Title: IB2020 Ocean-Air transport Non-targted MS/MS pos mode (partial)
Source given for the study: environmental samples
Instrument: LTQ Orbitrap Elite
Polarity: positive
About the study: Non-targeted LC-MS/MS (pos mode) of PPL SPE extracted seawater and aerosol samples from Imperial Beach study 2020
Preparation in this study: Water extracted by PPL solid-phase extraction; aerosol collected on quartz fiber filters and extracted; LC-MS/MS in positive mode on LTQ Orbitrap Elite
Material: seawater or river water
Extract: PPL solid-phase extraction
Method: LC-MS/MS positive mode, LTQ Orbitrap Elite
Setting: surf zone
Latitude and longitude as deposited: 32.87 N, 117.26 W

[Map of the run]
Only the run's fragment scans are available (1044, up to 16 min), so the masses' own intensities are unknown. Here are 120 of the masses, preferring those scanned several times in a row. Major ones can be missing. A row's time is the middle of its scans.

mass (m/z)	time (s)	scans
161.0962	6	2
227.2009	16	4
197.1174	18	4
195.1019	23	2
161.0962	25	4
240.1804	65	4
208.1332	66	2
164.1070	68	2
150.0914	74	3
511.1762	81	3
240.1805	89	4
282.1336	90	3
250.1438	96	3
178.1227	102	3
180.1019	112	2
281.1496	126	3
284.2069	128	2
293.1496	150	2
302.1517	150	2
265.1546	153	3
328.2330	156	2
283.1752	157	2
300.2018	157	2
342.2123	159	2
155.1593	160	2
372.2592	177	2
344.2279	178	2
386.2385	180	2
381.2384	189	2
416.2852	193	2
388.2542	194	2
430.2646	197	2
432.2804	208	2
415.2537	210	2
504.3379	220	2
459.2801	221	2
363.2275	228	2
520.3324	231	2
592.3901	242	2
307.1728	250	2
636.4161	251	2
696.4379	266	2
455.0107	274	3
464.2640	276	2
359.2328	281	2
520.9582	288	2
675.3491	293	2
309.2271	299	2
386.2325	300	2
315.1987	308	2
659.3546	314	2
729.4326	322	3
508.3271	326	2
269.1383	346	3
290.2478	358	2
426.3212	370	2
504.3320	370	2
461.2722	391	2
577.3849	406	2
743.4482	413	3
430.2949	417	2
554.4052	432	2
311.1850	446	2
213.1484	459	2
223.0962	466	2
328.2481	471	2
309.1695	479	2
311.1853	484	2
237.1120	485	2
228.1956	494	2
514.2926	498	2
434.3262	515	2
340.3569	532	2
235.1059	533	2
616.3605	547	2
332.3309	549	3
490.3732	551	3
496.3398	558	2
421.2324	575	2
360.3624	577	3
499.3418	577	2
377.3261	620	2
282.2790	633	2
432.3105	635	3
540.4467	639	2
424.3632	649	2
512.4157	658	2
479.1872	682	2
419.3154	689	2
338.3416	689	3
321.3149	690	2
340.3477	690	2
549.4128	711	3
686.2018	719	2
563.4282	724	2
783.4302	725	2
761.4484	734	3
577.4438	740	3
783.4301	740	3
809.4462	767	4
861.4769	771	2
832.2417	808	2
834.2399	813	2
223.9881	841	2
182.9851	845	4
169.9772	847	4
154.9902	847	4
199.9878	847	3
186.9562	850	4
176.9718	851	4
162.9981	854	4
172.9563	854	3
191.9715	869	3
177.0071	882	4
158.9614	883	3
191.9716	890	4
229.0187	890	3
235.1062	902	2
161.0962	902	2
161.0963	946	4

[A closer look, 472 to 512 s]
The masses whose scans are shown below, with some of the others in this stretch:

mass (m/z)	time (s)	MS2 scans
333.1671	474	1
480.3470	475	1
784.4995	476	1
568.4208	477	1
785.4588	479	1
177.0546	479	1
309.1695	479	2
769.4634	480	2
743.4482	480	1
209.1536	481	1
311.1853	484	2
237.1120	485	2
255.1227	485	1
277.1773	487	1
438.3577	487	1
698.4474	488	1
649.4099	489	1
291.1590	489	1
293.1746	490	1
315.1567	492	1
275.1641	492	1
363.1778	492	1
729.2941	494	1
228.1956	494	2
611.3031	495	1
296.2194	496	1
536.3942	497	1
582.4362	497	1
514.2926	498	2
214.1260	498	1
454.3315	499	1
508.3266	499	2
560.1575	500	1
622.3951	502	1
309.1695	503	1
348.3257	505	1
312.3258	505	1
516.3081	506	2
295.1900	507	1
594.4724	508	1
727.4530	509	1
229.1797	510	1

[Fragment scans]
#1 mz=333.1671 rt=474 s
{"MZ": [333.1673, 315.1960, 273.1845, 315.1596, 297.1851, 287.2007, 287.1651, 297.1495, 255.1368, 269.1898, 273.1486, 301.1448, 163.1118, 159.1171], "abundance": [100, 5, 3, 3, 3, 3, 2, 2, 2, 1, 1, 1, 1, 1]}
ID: Probably not a sample metabolite as such: calcium adduct ion, CaC17H29N2S+.

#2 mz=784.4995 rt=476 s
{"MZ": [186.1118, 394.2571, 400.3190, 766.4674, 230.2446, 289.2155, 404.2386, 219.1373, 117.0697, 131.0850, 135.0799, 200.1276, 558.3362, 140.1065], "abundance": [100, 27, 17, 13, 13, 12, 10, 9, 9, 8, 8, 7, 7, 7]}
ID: Ion formula probably C45H70NO10+.
Assigned peaks:
  117.0697: C9H9+
  131.0850: C10H11+
  135.0799: C9H11O+
  140.1065: C8H14NO+
  186.1118: C9H16NO3+
  200.1276: C10H18NO3+
  219.1373: C14H19O2+
  289.2155: C19H29O2+
  394.2571: C22H36NO5+
  400.3190: C26H42NO2+

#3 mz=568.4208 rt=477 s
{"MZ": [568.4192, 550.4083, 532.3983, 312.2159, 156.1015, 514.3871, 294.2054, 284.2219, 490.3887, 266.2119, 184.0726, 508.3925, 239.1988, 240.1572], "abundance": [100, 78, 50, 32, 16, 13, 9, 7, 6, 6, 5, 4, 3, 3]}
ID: Ion formula probably C32H58NO7+.
Assigned peaks:
  156.1015: C8H14NO2+
  239.1988: C15H27O2+
  284.2219: C16H30NO3+
  294.2054: C17H28NO3+
  312.2159: C17H30NO4+
  490.3887: C30H52NO4+ (loss of C2H6O3)
  514.3871: C32H52NO4+ (loss of 3 H2O)
  532.3983: C32H54NO5+ (loss of 2 H2O)
  550.4083: C32H56NO6+ (loss of H2O)
  568.4192: C32H58NO7+ precursor

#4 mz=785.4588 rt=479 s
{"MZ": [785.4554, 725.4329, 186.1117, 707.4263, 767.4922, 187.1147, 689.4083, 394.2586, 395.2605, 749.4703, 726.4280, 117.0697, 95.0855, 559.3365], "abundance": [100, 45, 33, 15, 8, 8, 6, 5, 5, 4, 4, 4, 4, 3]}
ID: Low-mass fragments fit 117.0697 C9H9+, 95.0855 C7H11+.

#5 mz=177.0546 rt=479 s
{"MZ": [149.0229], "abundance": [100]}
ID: [M+H-H2O]+ of C10H10O4; best candidate, uncertain: Monoethyl phthalate, CCOC(=O)c1ccccc1C(=O)O.
Ranked candidates for C10H10O4 [M+H-H2O]+:
  Monoethyl phthalate, CCOC(=O)c1ccccc1C(=O)O 0.63
  not listed 0.37
Assigned peaks:
  149.0229: C8H5O3+ (loss of C2H4)

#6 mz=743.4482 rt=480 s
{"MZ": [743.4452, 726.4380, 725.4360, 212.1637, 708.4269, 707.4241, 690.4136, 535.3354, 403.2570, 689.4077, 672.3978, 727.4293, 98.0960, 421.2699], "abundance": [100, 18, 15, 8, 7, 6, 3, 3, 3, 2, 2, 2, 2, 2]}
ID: Ion formula probably C41H63N2O10+.
Assigned peaks:
  98.0960: C6H12N+
  212.1637: C12H22NO2+
  403.2570: C23H35N2O4+
  535.3354: C29H47N2O7+
  707.4241: C41H59N2O8+ (loss of 2 H2O)
  725.4360: C41H61N2O9+ (loss of H2O)
  743.4452: C41H63N2O10+ precursor

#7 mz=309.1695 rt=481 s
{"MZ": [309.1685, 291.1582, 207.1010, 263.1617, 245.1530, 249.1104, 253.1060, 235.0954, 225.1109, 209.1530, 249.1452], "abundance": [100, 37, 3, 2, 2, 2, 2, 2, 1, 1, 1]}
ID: Ion C17H25O5+, likely [M+H]+ of C17H24O5; structure open.
Assigned peaks:
  207.1010: C12H15O3+ (loss of C5H10O2)
  235.0954: C13H15O4+ (loss of C4H10O)
  245.1530: C16H21O2+ (loss of CH2O2 + H2O)
  249.1104: C14H17O4+ (loss of C3H8O)
  253.1060: C13H17O5+ (loss of C4H8)
  291.1582: C17H23O4+ (loss of H2O)
  309.1685: C17H25O5+ precursor

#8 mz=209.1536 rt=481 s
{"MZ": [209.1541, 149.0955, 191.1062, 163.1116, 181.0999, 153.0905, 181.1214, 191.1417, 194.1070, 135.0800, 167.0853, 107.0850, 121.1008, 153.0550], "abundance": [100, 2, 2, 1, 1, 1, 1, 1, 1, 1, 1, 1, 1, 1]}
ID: Ion C13H21O2+, likely [M+H]+ of C13H20O2; structure open.
Assigned peaks:
  107.0850: C8H11+ (loss of C5H10O2)
  121.1008: C9H13+ (loss of C4H8O2)
  135.0800: C9H11O+ (loss of C4H10O)
  149.0955: C10H13O+ (loss of C3H8O)
  153.0905: C9H13O2+ (loss of C4H8)
  163.1116: C11H15O+ (loss of C2H6O)
  181.1214: C11H17O2+ (loss of C2H4)
  191.1417: C13H19O+ (loss of H2O)
  209.1541: C13H21O2+ precursor

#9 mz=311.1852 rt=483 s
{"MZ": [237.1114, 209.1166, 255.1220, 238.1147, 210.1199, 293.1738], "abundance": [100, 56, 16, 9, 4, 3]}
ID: Ion C17H27O5+, likely [M+H]+ of C17H26O5; structure open.
Assigned peaks:
  209.1166: C12H17O3+ (loss of C5H10O2)
  237.1114: C13H17O4+ (loss of C4H10O)
  255.1220: C13H19O5+ (loss of C4H8)

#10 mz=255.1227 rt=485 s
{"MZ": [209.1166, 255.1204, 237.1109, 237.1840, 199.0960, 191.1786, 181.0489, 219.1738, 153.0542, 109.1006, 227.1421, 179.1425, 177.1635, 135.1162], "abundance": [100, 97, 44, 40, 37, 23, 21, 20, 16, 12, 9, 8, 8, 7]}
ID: Ion formula C13H19O5+; adduct and structure open.
Assigned peaks:
  109.1006: C8H13+ (loss of C5H6O5)
  135.1162: C10H15+ (loss of C3H4O5)
  153.0542: C8H9O3+ (loss of C5H10O2)
  181.0489: C9H9O4+ (loss of C4H10O)
  199.0960: C10H15O4+ (loss of C3H4O)
  209.1166: C12H17O3+ (loss of CH2O2)
  237.1109: C13H17O4+ (loss of H2O)
  255.1204: C13H19O5+ precursor

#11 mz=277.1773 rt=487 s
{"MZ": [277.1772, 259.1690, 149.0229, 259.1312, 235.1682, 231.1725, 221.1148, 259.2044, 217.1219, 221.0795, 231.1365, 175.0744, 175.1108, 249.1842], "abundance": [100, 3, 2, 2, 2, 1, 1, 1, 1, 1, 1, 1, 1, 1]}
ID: Ion formula C15H26NaO3+; adduct and structure open. Another ion of the same compound would help confirm this.

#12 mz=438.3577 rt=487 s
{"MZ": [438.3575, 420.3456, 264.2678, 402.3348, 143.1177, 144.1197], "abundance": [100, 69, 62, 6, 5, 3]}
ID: Candidate ion formulas, none certain: C26H48NO4+, score 0.94. If right, neutral C26H47NO4, [M+H]+. Under C26H48NO4+: fragments: 420.3456 C26H46NO3+, 402.3348 C26H44NO2+, 264.2678 C18H34N+. Losses from the precursor: H2O to 420.3456.

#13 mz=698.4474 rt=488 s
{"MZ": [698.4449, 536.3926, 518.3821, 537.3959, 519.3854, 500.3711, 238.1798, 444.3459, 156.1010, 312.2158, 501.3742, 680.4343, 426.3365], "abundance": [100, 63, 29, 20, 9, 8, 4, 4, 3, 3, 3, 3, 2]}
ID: Losses from the precursor: C6H10O5 to 536.3926, C6H12O6 to 518.3821. Low-mass fragments fit 156.1010 C8H14NO2+.

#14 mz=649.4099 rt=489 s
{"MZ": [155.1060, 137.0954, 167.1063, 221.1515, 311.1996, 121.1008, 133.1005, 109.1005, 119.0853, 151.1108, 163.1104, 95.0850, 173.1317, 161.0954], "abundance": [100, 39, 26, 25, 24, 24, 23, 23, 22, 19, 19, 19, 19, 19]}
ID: Ion formula probably C40H57O7+.
Assigned peaks:
  95.0850: C7H11+
  109.1005: C8H13+
  119.0853: C9H11+
  121.1008: C9H13+
  133.1005: C10H13+
  137.0954: C9H13O+
  151.1108: C10H15O+
  155.1060: C9H15O2+
  161.0954: C11H13O+
  163.1104: C11H15O+
  167.1063: C10H15O2+
  173.1317: C13H17+
  311.1996: C21H27O2+

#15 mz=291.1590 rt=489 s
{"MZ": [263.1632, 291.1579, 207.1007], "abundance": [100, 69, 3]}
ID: Ion formula C17H23O4+; adduct and structure open.
Assigned peaks:
  263.1632: C16H23O3+ (loss of CO)
  291.1579: C17H23O4+ precursor

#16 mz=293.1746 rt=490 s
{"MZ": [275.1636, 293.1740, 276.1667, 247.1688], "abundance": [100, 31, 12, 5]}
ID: Ion C17H25O4+, likely [M+H]+ of C17H24O4; structure open.
Assigned peaks:
  247.1688: C16H23O2+ (loss of CH2O2)
  275.1636: C17H23O3+ (loss of H2O)
  293.1740: C17H25O4+ precursor

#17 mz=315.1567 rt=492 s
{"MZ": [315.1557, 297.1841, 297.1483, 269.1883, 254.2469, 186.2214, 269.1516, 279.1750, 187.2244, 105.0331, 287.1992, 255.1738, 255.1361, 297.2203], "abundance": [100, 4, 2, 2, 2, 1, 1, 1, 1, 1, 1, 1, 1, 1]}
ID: Appears at about the same time as scan 16, and the two masses fit one molecule, C17H24O4, as [M+H]+ there and [M+Na]+ here. The ion is then C17H24NaO4+.

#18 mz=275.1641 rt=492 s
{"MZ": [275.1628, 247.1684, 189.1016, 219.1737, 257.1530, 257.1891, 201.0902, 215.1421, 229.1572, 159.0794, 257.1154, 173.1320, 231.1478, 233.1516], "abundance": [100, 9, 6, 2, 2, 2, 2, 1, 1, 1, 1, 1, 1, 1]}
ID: Ion formula C17H23O3+; adduct and structure open.
Assigned peaks:
  159.0794: C11H11O+ (loss of C6H12O2)
  173.1320: C13H17+ (loss of C4H6O3)
  201.0902: C13H13O2+ (loss of C4H10O)
  215.1421: C15H19O+ (loss of C2H4O2)
  219.1737: C15H23O+ (loss of C2O2)
  229.1572: C16H21O+ (loss of CH2O2)
  247.1684: C16H23O2+ (loss of CO)
  257.1530: C17H21O2+ (loss of H2O)
  275.1628: C17H23O3+ precursor

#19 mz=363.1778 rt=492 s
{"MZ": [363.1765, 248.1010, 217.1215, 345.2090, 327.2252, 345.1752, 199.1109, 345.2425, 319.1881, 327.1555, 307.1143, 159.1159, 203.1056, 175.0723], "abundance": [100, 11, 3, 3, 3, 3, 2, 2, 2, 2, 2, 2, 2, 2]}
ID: Ion formula probably C18H28NaO6+.
Assigned peaks:
  159.1159: C12H15+
  175.0723: C9H12NaO2+ (loss of C9H16O4)
  199.1109: C14H15O+
  203.1056: C13H15O2+
  217.1215: C14H17O2+
  248.1010: C12H17NaO4+•
  307.1143: C14H20NaO6+ (loss of C4H8)
  363.1765: C18H28NaO6+ precursor

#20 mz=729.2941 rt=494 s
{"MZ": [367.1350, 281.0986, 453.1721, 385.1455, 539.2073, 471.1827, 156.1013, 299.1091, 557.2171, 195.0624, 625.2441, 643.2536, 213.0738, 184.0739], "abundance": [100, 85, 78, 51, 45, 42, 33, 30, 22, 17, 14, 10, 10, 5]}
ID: Ion C32H50NaO17+, likely [M+Na]+ of C32H50O17; structure open.
Ranked candidates for C32H50O17 [M+Na]+:
  CC(O)CC(=O)OC(C)CC(=O)OC(C)CC(=O)OC(C)CC(=O)OC(C)CC(=O)OC(C)CC(=O)OC(C)CC(=O)OC(C)CC(=O)O (in silico) 0.23
  not listed 0.77
Assigned peaks:
  195.0624: C8H12NaO4+
  281.0986: C12H18NaO6+
  299.1091: C12H20NaO7+
  367.1350: C16H24NaO8+
  385.1455: C16H26NaO9+
  453.1721: C20H30NaO10+
  539.2073: C24H36NaO12+ (loss of C8H14O5)
  557.2171: C24H38NaO13+ (loss of C8H12O4)
  625.2441: C28H42NaO14+ (loss of C4H8O3)
  643.2536: C28H44NaO15+ (loss of C4H6O2)

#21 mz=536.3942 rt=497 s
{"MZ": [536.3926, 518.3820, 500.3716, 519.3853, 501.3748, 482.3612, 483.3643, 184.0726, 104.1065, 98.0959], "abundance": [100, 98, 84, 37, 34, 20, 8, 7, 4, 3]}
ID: Ion formula C31H54NO6+; adduct and structure open.
Assigned peaks:
  104.1065: C5H14NO+
  482.3612: C31H48NO3+ (loss of 3 H2O)
  500.3716: C31H50NO4+ (loss of 2 H2O)
  518.3820: C31H52NO5+ (loss of H2O)
  536.3926: C31H54NO6+ precursor

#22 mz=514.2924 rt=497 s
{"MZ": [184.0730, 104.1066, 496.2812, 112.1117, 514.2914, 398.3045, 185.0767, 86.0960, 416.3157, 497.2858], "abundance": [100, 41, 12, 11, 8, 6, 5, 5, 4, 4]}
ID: LPC 18:5, C26H44NO7P, [M+H]+; lysophosphatidylcholine by its class-specific fragments. Double-bond position and branching are not determined.
Assigned peaks:
  86.0960: C5H12N+
  104.1066: C5H14NO+
  112.1117: C7H14N+
  184.0730: C5H15NO4P+
  496.2812: C26H43NO6P+ (loss of H2O)
  514.2914: C26H45NO7P+ precursor

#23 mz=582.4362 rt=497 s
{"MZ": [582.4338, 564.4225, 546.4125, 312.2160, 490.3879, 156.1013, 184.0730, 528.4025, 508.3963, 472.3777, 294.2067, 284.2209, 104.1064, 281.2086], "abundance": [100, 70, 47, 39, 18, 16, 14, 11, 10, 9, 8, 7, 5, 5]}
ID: Ion formula probably C33H60NO7+.
Assigned peaks:
  104.1064: C5H14NO+
  156.1013: C8H14NO2+
  284.2209: C16H30NO3+
  312.2160: C17H30NO4+
  472.3777: C30H50NO3+
  490.3879: C30H52NO4+ (loss of C3H8O3)
  508.3963: C30H54NO5+ (loss of C3H6O2)
  528.4025: C33H54NO4+ (loss of 3 H2O)
  546.4125: C33H56NO5+ (loss of 2 H2O)
  564.4225: C33H58NO6+ (loss of H2O)
  582.4338: C33H60NO7+ precursor

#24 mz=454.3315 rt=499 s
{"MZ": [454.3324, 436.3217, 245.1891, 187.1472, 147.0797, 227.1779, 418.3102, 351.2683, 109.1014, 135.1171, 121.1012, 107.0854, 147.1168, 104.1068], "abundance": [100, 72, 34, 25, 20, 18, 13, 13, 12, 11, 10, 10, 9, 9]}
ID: Ion formula probably C29H44NO3+.
Assigned peaks:
  104.1068: C5H14NO+
  107.0854: C8H11+
  109.1014: C8H13+
  121.1012: C9H13+
  135.1171: C10H15+
  147.0797: C10H11O+
  147.1168: C11H15+
  187.1472: C14H19+
  227.1779: C17H23+
  245.1891: C17H25O+
  454.3324: C29H44NO3+ precursor

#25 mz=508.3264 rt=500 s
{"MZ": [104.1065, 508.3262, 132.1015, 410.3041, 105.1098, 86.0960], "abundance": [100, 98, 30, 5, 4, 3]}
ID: Likely CCC=CCC=CCC=CCC=CCC=CCC(=O)OCC(O)COC(OCC[N+](C)(C)C)C(=O)[O-] or a close isomer (C28H45NO7, [M+H]+).
Assigned peaks:
  104.1065: C5H14NO+
  132.1015: C6H14NO2+
  410.3041: C27H40NO2+
  508.3262: C28H46NO7+ precursor

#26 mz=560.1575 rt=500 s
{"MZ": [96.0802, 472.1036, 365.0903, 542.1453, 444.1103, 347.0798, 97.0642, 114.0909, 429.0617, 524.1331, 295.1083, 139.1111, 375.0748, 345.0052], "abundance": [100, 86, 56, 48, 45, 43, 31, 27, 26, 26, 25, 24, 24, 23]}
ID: Losses from the precursor: H2O to 542.1453. Low-mass fragments fit 139.1111 C9H15O+, 114.0909 C6H12NO+, 97.0642 C6H9O+, 96.0802 C6H10N+.

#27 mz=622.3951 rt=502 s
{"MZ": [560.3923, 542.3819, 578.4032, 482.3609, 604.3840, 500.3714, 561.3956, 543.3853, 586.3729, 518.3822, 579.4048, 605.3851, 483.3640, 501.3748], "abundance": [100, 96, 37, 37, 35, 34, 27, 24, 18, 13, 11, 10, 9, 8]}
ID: Ion formula probably C34H56NO9+.
Assigned peaks:
  482.3609: C31H48NO3+ (loss of C3H8O6)
  500.3714: C31H50NO4+ (loss of C3H6O5)
  518.3822: C31H52NO5+ (loss of C3H4O4)
  542.3819: C33H52NO5+ (loss of CH4O4)
  560.3923: C33H54NO6+ (loss of CH2O3)
  578.4032: C33H56NO7+ (loss of CO2)
  586.3729: C34H52NO7+ (loss of 2 H2O)
  604.3840: C34H54NO8+ (loss of H2O)

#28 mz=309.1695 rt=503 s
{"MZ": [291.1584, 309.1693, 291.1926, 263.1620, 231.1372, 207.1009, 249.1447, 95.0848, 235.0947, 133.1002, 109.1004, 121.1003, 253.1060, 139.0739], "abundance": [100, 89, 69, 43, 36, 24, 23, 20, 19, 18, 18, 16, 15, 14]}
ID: Ion C17H25O5+, likely [M+H]+ of C17H24O5; structure open.
Assigned peaks:
  95.0848: C7H11+
  109.1004: C8H13+
  121.1003: C9H13+ (loss of C8H12O5)
  133.1002: C10H13+ (loss of C7H12O5)
  139.0739: C8H11O2+ (loss of C9H14O3)
  207.1009: C12H15O3+ (loss of C5H10O2)
  231.1372: C15H19O2+ (loss of C2H6O3)
  235.0947: C13H15O4+ (loss of C4H10O)
  253.1060: C13H17O5+ (loss of C4H8)
  291.1584: C17H23O4+ (loss of H2O)
  309.1693: C17H25O5+ precursor

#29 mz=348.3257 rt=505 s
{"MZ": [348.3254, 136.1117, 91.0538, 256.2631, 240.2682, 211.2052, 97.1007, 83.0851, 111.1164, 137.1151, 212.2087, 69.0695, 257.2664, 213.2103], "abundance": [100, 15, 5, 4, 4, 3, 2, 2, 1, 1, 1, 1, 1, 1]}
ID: Ion formula C23H42NO+; adduct and structure open. Class: Benzene and substituted derivatives.
Assigned peaks:
  69.0695: C5H9+
  83.0851: C6H11+
  91.0538: C7H7+
  97.1007: C7H13+
  111.1164: C8H15+
  136.1117: C9H14N+
  211.2052: C14H27O+ (loss of C9H15N)
  240.2682: C16H34N+ (loss of C7H8O)
  256.2631: C16H34NO+ (loss of C7H8)
  348.3254: C23H42NO+ precursor

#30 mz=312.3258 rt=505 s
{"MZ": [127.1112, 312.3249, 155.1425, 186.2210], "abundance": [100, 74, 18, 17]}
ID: Ion formula C20H42NO+; adduct and structure open. May be an in-source fragment.
Assigned peaks:
  127.1112: C8H15O+ (loss of C12H27N)
  155.1425: C10H19O+ (loss of C10H23N)
  186.2210: C12H28N+ (loss of C8H14O)
  312.3249: C20H42NO+ precursor

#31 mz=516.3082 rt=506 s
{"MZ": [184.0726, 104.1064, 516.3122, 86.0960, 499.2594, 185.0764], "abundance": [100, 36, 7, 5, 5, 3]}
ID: lysophosphatidylcholine; LPC 18:4; C26H46NO7P; [M+H]+. Double-bond position and branching are not determined.
Assigned peaks:
  86.0960: C5H12N+
  104.1064: C5H14NO+
  184.0726: C5H15NO4P+
  516.3122: C26H47NO7P+ precursor

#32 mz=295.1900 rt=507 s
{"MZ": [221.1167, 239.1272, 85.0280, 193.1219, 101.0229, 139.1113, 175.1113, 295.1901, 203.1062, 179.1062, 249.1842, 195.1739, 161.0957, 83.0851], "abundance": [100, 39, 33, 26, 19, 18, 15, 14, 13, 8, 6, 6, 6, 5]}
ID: Ion C17H27O4+, likely [M+H]+ of C17H26O4; structure open.
Assigned peaks:
  83.0851: C6H11+
  85.0280: C4H5O2+
  101.0229: C4H5O3+ (loss of C13H22O)
  139.1113: C9H15O+ (loss of C8H12O3)
  161.0957: C11H13O+ (loss of C6H14O3)
  175.1113: C12H15O+ (loss of C5H12O3)
  179.1062: C11H15O2+ (loss of C6H12O2)
  193.1219: C12H17O2+ (loss of C5H10O2)
  195.1739: C13H23O+ (loss of C4H4O3)
  221.1167: C13H17O3+ (loss of C4H10O)
  239.1272: C13H19O4+ (loss of C4H8)
  249.1842: C16H25O2+ (loss of CH2O2)
  295.1901: C17H27O4+ precursor

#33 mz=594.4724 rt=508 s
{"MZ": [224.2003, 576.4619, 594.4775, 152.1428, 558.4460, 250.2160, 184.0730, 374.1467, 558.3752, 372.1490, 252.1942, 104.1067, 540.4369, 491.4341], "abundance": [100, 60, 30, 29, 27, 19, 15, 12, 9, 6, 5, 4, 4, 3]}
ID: Ion formula C35H64NO6+; adduct and structure open.
Assigned peaks:
  104.1067: C5H14NO+
  152.1428: C10H18N+
  224.2003: C14H26NO+
  250.2160: C16H28NO+
  252.1942: C15H26NO2+
  576.4619: C35H62NO5+ (loss of H2O)
  594.4775: C35H64NO6+ precursor

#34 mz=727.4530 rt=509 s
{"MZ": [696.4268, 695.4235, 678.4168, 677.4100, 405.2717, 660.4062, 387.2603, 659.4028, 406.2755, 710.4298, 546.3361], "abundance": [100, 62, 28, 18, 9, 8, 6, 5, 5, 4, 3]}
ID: Ion formula probably C41H63N2O9+. A better scan would help confirm this.

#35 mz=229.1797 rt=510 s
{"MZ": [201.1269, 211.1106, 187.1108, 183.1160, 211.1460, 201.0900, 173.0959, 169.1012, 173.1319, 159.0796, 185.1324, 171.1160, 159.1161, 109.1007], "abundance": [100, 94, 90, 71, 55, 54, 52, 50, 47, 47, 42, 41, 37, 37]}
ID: Low-mass fragments fit 171.1160 C13H15+, 109.1007 C8H13+.

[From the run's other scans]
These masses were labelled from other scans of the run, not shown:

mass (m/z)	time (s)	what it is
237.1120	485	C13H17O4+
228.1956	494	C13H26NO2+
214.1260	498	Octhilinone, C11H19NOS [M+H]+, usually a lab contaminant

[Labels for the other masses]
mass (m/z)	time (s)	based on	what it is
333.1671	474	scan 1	probably a calcium adduct ion
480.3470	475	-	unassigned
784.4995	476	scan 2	tentatively C45H70NO10+
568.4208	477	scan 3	tentatively C32H58NO7+
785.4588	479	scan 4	unassigned
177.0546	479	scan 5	tentatively Monoethyl phthalate, C10H10O4 [M+H-H2O]+, usually a lab contaminant
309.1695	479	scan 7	probably C17H24O5 [M+H]+
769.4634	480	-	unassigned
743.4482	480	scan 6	tentatively C41H63N2O10+
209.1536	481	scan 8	probably C13H20O2 [M+H]+
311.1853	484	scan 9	probably C17H26O5 [M+H]+
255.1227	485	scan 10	C13H19O5+
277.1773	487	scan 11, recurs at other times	probably C15H26NaO3+ (perhaps background, or a peak's tail)
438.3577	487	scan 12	unassigned
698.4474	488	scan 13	unassigned
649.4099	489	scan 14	tentatively C40H57O7+
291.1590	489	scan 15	C17H23O4+
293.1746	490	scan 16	probably C17H24O4 [M+H]+
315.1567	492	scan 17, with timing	probably [M+Na]+ of the molecule that gives 293.1746 (C17H24O4)
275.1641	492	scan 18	C17H23O3+
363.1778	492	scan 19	tentatively C18H28NaO6+
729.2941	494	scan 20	probably C32H50O17 [M+Na]+
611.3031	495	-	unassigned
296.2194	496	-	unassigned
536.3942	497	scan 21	C31H54NO6+
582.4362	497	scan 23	tentatively C33H60NO7+
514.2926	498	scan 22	LPC 18:5, C26H44NO7P [M+H]+
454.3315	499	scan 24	tentatively C29H44NO3+
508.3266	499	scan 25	likely CCC=CCC=CCC=CCC=CCC=CCC(=O)OCC(O)COC(OCC[N+](C)(C)C)C(=O)[O-] or an isomer, C28H45NO7 [M+H]+
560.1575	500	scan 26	unassigned
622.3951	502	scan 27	tentatively C34H56NO9+
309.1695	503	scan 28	probably C17H24O5 [M+H]+
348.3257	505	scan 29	C23H42NO+
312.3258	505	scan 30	C20H42NO+
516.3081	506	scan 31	LPC 18:4, C26H46NO7P [M+H]+
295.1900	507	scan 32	probably C17H26O4 [M+H]+
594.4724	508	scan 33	C35H64NO6+
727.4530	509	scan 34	tentatively C41H63N2O9+
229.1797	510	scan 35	unassigned

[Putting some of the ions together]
- At 490 s, 2 masses probably come from one molecule, C17H24O4: 293.1746 [M+H]+ and 315.1567 [M+Na]+.